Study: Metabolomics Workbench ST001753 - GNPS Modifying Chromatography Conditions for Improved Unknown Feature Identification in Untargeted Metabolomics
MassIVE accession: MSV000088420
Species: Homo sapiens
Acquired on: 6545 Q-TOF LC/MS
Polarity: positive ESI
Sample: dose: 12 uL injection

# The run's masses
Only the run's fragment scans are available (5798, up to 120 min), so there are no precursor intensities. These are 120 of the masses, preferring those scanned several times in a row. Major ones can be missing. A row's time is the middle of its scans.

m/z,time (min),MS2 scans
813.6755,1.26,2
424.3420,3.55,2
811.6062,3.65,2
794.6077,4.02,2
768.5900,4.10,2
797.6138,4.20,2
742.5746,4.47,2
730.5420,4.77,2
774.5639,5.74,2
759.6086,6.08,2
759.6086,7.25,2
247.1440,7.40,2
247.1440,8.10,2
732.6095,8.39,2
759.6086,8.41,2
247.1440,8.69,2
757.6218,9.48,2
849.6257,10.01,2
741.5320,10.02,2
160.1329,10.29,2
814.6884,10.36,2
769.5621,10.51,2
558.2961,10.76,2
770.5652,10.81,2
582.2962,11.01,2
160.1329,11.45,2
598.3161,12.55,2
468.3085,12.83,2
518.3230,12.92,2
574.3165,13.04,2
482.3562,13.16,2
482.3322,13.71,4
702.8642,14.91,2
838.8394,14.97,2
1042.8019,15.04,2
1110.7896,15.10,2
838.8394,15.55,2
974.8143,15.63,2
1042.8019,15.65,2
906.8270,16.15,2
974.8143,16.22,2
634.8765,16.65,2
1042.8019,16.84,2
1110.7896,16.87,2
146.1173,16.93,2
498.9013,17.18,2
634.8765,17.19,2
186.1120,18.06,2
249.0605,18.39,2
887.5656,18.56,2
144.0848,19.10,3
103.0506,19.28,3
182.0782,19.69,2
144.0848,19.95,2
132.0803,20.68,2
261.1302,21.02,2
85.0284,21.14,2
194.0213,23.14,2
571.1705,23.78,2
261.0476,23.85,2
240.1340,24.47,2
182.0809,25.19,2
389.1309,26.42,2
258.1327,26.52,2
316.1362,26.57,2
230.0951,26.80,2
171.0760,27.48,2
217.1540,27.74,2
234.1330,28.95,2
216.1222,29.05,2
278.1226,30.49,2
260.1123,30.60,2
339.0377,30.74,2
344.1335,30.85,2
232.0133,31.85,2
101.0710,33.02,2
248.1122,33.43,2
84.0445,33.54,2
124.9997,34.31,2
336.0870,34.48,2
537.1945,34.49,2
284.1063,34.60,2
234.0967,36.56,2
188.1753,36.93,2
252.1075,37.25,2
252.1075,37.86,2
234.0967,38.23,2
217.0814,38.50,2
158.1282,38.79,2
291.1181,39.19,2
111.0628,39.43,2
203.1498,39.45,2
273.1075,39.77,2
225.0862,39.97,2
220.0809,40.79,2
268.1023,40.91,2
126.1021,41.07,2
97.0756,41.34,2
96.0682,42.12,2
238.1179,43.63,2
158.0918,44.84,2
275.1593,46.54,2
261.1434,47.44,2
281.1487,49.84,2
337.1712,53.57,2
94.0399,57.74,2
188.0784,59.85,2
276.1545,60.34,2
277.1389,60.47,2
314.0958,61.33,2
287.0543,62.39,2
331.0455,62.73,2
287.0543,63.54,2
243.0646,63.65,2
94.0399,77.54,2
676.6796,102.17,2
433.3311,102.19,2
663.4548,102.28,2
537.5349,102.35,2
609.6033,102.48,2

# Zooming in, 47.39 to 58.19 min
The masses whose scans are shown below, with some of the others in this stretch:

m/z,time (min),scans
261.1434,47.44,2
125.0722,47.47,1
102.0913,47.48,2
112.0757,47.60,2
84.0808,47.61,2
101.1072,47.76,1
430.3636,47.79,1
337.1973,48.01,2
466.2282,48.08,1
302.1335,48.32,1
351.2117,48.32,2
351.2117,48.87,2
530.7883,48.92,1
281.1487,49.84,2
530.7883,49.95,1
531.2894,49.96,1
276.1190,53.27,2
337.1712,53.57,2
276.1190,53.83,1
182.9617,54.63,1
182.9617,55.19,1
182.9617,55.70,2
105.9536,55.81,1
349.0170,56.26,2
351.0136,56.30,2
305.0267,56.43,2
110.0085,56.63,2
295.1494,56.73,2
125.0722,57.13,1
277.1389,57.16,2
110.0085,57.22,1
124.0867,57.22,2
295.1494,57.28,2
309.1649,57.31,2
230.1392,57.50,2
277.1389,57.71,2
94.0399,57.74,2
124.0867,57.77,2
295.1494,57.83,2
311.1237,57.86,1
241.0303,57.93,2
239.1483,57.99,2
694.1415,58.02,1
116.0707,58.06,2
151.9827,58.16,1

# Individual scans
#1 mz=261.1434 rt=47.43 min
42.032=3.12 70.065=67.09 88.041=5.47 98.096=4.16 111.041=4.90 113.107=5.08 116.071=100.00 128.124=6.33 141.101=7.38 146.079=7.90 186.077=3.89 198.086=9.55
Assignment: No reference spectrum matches. Formula candidates: C11H21N2O5+, score 0.54. The first would be C11H20N2O5 as [M+H]+. Assuming C11H21N2O5+: peaks explained: 141.101 C7H13N2O+, 116.071 C5H10NO2+, 113.107 C6H13N2+, 98.096 C6H12N+, 70.065 C4H8N+.

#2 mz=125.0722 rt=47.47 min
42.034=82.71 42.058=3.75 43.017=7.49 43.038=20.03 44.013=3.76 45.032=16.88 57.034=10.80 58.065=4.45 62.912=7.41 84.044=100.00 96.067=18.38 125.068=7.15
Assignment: Best ion formula, uncertain: C6H9N2O+.
Annotated peaks:
84.044 C4H6NO+ loss of C2H3N
58.065 C3H8N+ loss of C3HNO
57.034 C3H5O+ loss of C3H4N2
45.032 C2H5O+ loss of C4H4N2
43.017 C2H3O+ loss of C4H6N2
42.034 C2H4N+ loss of C4H5NO

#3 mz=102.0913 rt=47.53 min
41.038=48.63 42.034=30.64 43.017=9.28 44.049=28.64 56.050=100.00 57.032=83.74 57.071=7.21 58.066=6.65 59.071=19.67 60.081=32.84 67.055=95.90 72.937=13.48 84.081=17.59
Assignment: Ion formula C5H12NO+; adduct and structure open. This scan alone may not settle the call.
Annotated peaks:
84.081 C5H10N+ loss of H2O
67.055 C5H7+ loss of H2O + NH3
60.081 C3H10N+ loss of C2H2O
58.066 C3H8N+ loss of C2H4O
56.050 C3H6N+ loss of C2H6O
44.049 C2H6N+ loss of C3H6O
43.017 C2H3O+ loss of C3H9N
42.034 C2H4N+ loss of C3H8O
41.038 C3H5+ loss of C2H7NO

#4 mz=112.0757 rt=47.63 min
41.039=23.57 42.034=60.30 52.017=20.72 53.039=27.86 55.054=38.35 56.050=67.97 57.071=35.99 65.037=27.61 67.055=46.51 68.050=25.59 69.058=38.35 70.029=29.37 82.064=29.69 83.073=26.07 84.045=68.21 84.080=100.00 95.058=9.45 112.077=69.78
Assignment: C6H10NO+; most likely C6H9NO as [M+H]+. No structure assigned.
Annotated peaks:
112.077 C6H10NO+ (precursor)
84.045 C4H6NO+ loss of C2H4
82.064 C5H8N+ loss of CH2O
70.029 C3H4NO+ loss of C3H6
68.050 C4H6N+ loss of C2H4O
67.055 C5H7+ loss of CH3NO
65.037 C5H5+ loss of CH5NO
56.050 C3H6N+ loss of C3H4O
55.054 C4H7+ loss of C2H3NO
53.039 C4H5+ loss of C2H5NO
52.017 C3H2N+ loss of C3H8O
42.034 C2H4N+ loss of C4H6O
41.039 C3H5+ loss of C3H5NO
Possible structures for C6H9NO [M+H]+ (probability):
32% 2,3,4,5-tetrahydropyridine-6-carbaldehyde, O=CC1=NCCCC1
8% 1,2,3,4-tetrahydropyridine-5-carbaldehyde, O=CC1=CNCCC1
60% none of these

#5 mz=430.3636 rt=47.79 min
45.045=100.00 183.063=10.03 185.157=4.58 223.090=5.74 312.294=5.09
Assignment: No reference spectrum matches. Formula candidates: C23H48N3O4+, score 0.15.

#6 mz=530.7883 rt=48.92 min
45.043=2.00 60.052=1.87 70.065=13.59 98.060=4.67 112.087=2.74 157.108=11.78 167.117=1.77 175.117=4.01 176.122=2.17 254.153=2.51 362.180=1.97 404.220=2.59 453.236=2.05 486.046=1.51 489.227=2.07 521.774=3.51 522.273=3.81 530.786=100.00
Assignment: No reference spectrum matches. No formula scored well. Low-mass fragments fit 157.108 C6H13N4O+, 70.065 C4H8N+. Commonly read as 70.065 (proline immonium), though other structures fit.

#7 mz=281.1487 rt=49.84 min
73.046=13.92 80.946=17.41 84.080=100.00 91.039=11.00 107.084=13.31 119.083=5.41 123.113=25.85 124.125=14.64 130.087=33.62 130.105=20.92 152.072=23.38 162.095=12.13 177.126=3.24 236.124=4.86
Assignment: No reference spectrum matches. Formula candidates: C14H21N2O4+, score 0.17. Low-mass fragments fit 130.087 C6H12NO2+, 91.039 C3H7O3+, 84.080 C5H10N+. Commonly read as 84.080 (lysine or pipecolate immonium), though other structures fit.

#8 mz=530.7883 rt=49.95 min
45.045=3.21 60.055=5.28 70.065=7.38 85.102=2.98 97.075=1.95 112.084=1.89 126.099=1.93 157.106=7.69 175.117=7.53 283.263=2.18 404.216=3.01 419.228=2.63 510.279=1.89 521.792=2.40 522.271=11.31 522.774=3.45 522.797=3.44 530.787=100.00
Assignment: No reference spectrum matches. No formula scored well. Low-mass fragments fit 85.102 C6H13+, 70.065 C4H8N+. Commonly read as 70.065 (proline immonium), though other structures fit.

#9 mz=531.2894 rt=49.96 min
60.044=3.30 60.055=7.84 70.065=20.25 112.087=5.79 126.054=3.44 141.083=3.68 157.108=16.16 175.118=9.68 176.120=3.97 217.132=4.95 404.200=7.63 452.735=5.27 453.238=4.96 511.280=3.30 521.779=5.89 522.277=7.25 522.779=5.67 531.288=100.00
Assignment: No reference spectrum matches. No formula scored well. Low-mass fragments fit 157.108 C6H13N4O+, 70.065 C4H8N+, 60.044 C2H6NO+. Commonly read as 70.065 (proline immonium), though other structures fit.

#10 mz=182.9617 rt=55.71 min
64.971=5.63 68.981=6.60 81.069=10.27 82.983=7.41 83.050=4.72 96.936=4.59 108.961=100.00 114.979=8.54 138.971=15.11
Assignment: Reads as inorganic or metal-containing ion.

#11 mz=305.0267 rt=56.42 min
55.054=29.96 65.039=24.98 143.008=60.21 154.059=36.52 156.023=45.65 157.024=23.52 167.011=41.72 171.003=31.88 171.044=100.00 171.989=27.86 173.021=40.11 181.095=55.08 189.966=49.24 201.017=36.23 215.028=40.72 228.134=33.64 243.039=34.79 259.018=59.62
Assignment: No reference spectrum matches. No formula scored well. Low-mass fragments fit 65.039 C5H5+, 55.054 C4H7+.

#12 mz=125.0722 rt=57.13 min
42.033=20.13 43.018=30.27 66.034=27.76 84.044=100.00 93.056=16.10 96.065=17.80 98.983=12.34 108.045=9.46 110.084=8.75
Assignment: Ion formula C6H9N2O+; adduct and structure open.
Annotated peaks:
108.045 C6H6NO+ loss of NH3
84.044 C4H6NO+ loss of C2H3N
66.034 C4H4N+ loss of C2H5NO
43.018 C2H3O+ loss of C4H6N2
42.033 C2H4N+ loss of C4H5NO

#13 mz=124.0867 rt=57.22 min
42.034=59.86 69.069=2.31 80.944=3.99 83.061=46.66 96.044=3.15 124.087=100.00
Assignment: Ion formula C6H10N3+; adduct and structure open.
Annotated peaks:
124.087 C6H10N3+ (precursor)
83.061 C4H7N2+ loss of C2H3N
42.034 C2H4N+ loss of C4H6N2

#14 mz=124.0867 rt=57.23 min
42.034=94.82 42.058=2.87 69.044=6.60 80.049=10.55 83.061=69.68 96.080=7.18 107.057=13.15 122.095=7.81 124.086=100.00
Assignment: Ion formula C6H10N3+; adduct and structure open.
Annotated peaks:
124.086 C6H10N3+ (precursor)
83.061 C4H7N2+ loss of C2H3N
80.049 C5H6N+ loss of CH4N2
69.044 C3H5N2+ loss of C3H5N
42.034 C2H4N+ loss of C4H6N2

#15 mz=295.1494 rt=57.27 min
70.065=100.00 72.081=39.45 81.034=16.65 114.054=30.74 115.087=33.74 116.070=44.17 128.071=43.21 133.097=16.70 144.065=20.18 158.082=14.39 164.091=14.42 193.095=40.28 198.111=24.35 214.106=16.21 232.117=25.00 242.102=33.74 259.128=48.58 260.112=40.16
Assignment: C11H23N2O7+; most likely C11H22N2O7 as [M+H]+. No structure assigned.
Annotated peaks:
260.112 C11H18NO6+ loss of H2O + NH3
259.128 C11H19N2O5+ loss of 2 H2O
242.102 C11H16NO5+ loss of 2 H2O + NH3
232.117 C10H18NO5+ loss of CH5NO2
214.106 C10H16NO4+
198.111 C10H16NO3+
164.091 C6H14NO4+
144.065 C6H10NO3+
133.097 C5H13N2O2+
128.071 C6H10NO2+
116.070 C5H10NO2+
115.087 C5H11N2O+
81.034 C5H5O+
72.081 C4H10N+
70.065 C4H8N+

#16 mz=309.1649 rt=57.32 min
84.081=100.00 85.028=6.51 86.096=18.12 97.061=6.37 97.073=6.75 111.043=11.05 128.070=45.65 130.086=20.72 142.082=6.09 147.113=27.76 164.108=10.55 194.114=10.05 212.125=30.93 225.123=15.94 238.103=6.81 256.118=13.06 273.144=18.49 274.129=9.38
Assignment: C12H25N2O7+; most likely C12H24N2O7 as [M+H]+. No structure assigned.
Annotated peaks:
274.129 C12H20NO6+ loss of H2O + NH3
273.144 C12H21N2O5+ loss of 2 H2O
256.118 C12H18NO5+ loss of 2 H2O + NH3
225.123 C11H17N2O3+
164.108 C10H14NO+
147.113 C6H15N2O2+
130.086 C6H12NO2+
128.070 C6H10NO2+
111.043 C6H7O2+
86.096 C5H12N+
85.028 C4H5O2+
84.081 C5H10N+
Possible structures for C12H24N2O7 [M+H]+ (probability):
27% fructosyl-lysine, NC(CCCCNCC(=O)C(O)C(O)C(O)CO)C(=O)O
6% NCCCCC(NCC1(O)OC(CO)C(O)C1O)C(=O)O
4% NC(CCCCNC1(CO)OC(CO)C(O)C1O)C(=O)O
4% NC(CCCCNCC1(O)OCC(O)C(O)C1O)C(=O)O
3% NCCCCC(NCC(=O)C(O)C(O)C(O)CO)C(=O)O
56% none of these

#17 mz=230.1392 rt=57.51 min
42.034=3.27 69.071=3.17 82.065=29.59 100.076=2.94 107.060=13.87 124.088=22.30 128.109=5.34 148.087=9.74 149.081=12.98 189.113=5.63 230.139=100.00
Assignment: Ion formula C12H16N5+; adduct and structure open. Likely class: Diazines.
Annotated peaks:
230.139 C12H16N5+ (precursor)
189.113 C10H13N4+ loss of C2H3N
149.081 C7H9N4+ loss of C5H7N
148.087 C8H10N3+ loss of C4H6N2
124.088 C6H10N3+
107.060 C6H7N2+
82.065 C5H8N+
42.034 C2H4N+

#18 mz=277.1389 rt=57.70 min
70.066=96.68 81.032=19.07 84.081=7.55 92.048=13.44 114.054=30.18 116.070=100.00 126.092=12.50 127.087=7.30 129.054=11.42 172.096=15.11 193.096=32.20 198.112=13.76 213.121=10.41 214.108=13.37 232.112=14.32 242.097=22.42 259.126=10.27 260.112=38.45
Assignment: Ion formula C11H21N2O6+; adduct and structure open. Likely class: Carboxylic acids and derivatives.
Annotated peaks:
260.112 C11H18NO6+ loss of NH3
214.108 C10H16NO4+ loss of CH5NO2
198.112 C10H16NO3+ loss of CH5NO3
193.096 C10H13N2O2+
172.096 C8H14NO3+
129.054 C6H9O3+
127.087 C6H11N2O+
126.092 C7H12NO+
116.070 C5H10NO2+
114.054 C5H8NO2+
84.081 C5H10N+
70.066 C4H8N+
Possible structures for C11H22N2O7 [M+H-H2O]+ (probability):
13% NC(CCCNCC(=O)C(O)C(O)C(O)CO)C(=O)O (in silico)
9% NC(CCCNCC1(O)OCC(O)C(O)C1O)C(=O)O
4% NC(CCCNCC1(O)OC(CO)C(O)C1O)C(=O)O (in silico)
4% NCCCC(NCC(=O)C(O)C(O)C(O)CO)C(=O)O
70% none of these

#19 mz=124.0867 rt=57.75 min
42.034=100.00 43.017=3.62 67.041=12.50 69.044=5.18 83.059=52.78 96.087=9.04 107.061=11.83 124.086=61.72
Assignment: Ion formula C6H10N3+; adduct and structure open.
Annotated peaks:
124.086 C6H10N3+ (precursor)
107.061 C6H7N2+ loss of NH3
83.059 C4H7N2+ loss of C2H3N
69.044 C3H5N2+ loss of C3H5N
42.034 C2H4N+ loss of C4H6N2

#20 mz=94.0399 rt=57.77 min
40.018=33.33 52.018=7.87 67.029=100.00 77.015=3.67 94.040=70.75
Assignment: C4H4N3+; most likely C4H3N3 as [M+H]+. No structure assigned.
Annotated peaks:
94.040 C4H4N3+ (precursor)
67.029 C3H3N2+ loss of HCN
52.018 C3H2N+ loss of CH2N2
40.018 C2H2N+ loss of C2H2N2
Possible structures for C4H3N3 [M+H]+ (probability):
8% 1H-imidazole-5-carbonitrile, N#Cc1cnc[nH]1
7% 2-(aminomethylidene)propanedinitrile, N#CC(C#N)=CN
85% none of these

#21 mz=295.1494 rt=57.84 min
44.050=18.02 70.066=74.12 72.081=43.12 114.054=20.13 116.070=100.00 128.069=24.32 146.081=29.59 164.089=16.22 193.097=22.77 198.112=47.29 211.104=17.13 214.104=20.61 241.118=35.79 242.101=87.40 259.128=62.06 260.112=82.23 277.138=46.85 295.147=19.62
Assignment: C11H23N2O7+; most likely C11H22N2O7 as [M+H]+. No structure assigned. Likely class: Carboxylic acids and derivatives.
Annotated peaks:
295.147 C11H23N2O7+ (precursor)
277.138 C11H21N2O6+ loss of H2O
260.112 C11H18NO6+ loss of H2O + NH3
259.128 C11H19N2O5+ loss of 2 H2O
242.101 C11H16NO5+ loss of 2 H2O + NH3
241.118 C11H17N2O4+ loss of 3 H2O
198.112 C10H16NO3+
193.097 C10H13N2O2+
146.081 C6H12NO3+
116.070 C5H10NO2+
114.054 C5H8NO2+
72.081 C4H10N+
70.066 C4H8N+
44.050 C2H6N+
Possible structures for C11H22N2O7 [M+H]+ (probability):
15% NCCCC(NCC(=O)C(O)C(O)C(O)CO)C(=O)O
12% NC(CCCNCC(=O)C(O)C(O)C(O)CO)C(=O)O (in silico)
4% NC(CCCNCC1(O)OCC(O)C(O)C1O)C(=O)O
69% none of these

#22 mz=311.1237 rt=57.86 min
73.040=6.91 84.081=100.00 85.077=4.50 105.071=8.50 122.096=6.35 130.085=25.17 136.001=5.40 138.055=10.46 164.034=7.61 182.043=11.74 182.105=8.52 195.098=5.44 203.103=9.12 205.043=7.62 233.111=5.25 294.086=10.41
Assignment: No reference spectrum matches. Formula candidates: C14H19N2O6+, score 0.50. Low-mass fragments fit 138.055 C7H8NO2+, 84.081 C5H10N+, 73.040 C2H5N2O+. Commonly read as 84.081 (lysine or pipecolate immonium), though other structures fit.

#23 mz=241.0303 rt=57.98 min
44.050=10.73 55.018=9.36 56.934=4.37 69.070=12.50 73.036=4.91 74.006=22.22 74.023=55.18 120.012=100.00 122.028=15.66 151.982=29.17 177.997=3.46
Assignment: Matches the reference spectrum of Cystine. Formula C6H12N2O4S2, ion [M+H]+, structure NC(CSSCC(N)C(=O)O)C(=O)O. Class: Organic acids and derivatives > Carboxylic acids and derivatives.
Annotated peaks:
120.012 C3H6NO2S+
74.023 C2H4NO2+
74.006 C2H4NS+

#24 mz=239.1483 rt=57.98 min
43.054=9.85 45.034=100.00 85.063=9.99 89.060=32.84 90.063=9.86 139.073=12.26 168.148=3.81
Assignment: C10H23O6+; most likely C10H22O6 as [M+H]+. No structure assigned.
Annotated peaks:
89.060 C4H9O2+
45.034 C2H5O+
43.054 C3H7+
Possible structures for C10H22O6 [M+H]+ (probability):
50% pentaethylene glycol, OCCOCCOCCOCCOCCO
50% none of these

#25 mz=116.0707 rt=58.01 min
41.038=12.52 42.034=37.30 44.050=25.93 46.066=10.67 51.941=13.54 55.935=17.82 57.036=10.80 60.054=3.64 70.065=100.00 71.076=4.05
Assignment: Ion formula C5H10NO2+; adduct and structure open.
Annotated peaks:
70.065 C4H8N+ loss of CH2O2
46.066 C2H8N+ loss of C3H2O2
44.050 C2H6N+ loss of C3H4O2
42.034 C2H4N+ loss of C3H6O2
41.038 C3H5+ loss of C2H5NO2

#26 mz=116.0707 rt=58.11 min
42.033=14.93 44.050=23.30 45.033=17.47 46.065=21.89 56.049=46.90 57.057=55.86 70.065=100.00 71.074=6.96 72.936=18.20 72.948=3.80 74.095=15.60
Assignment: Ion formula C5H10NO2+; adduct and structure open.
Annotated peaks:
70.065 C4H8N+ loss of CH2O2
56.049 C3H6N+ loss of C2H4O2
46.065 C2H8N+ loss of C3H2O2
45.033 C2H5O+ loss of C3H5NO
44.050 C2H6N+ loss of C3H4O2
42.033 C2H4N+ loss of C3H6O2

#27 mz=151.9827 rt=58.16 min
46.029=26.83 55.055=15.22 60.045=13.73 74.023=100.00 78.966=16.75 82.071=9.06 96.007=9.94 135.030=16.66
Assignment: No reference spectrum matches. Formula candidates: C3H6NO2S2+, score 0.69. Assuming C3H6NO2S2+: fragment formulas: 78.966 CH3S2+, 74.023 C2H4NO2+, 60.045 C2H6NO+, 46.029 CH4NO+.

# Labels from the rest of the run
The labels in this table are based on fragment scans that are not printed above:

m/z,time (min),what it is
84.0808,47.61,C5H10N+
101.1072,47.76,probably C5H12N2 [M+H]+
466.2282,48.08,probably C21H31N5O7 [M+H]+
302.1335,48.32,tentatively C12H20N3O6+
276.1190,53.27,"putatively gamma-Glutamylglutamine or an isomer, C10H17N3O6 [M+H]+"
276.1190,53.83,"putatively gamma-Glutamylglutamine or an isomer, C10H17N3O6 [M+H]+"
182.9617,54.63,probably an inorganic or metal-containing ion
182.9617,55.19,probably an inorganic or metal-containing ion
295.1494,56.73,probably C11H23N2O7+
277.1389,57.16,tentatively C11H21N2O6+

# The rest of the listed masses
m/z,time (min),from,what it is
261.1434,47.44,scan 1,unassigned
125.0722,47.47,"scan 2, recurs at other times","tentatively C6H9N2O+ (perhaps background, or a peak's tail)"
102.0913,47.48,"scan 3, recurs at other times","probably C5H12NO+ (perhaps background, or a peak's tail)"
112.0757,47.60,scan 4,probably C6H9NO [M+H]+
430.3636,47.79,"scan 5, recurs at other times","unassigned (perhaps background, or a peak's tail)"
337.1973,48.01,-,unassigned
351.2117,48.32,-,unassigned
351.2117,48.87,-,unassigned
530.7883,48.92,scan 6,unassigned
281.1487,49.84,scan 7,unassigned
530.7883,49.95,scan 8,unassigned
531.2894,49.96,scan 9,unassigned
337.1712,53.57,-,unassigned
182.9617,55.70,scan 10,probably an inorganic or metal-containing ion
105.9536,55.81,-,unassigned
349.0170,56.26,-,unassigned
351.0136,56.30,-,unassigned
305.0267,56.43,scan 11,unassigned
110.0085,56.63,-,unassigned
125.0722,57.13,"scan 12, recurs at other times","C6H9N2O+ (perhaps background, or a peak's tail)"
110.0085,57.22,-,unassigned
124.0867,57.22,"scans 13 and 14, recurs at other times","C6H10N3+ (perhaps background, or a peak's tail)"
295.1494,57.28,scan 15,probably C11H22N2O7 [M+H]+
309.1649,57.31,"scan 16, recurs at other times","probably C12H24N2O7 [M+H]+ (perhaps background, or a peak's tail)"
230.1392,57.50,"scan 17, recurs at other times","C12H16N5+ (perhaps background, or a peak's tail)"
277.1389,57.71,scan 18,C11H21N2O6+
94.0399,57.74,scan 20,probably C4H3N3 [M+H]+
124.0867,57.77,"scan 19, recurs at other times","C6H10N3+ (perhaps background, or a peak's tail)"
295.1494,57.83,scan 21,probably C11H22N2O7 [M+H]+
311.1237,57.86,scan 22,unassigned
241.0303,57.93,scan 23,"putatively Cystine, C6H12N2O4S2 [M+H]+"
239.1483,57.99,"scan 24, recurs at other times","probably C10H22O6 [M+H]+ (perhaps background, or a peak's tail)"
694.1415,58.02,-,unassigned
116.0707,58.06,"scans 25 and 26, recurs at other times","C5H10NO2+ (perhaps background, or a peak's tail)"
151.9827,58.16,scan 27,unassigned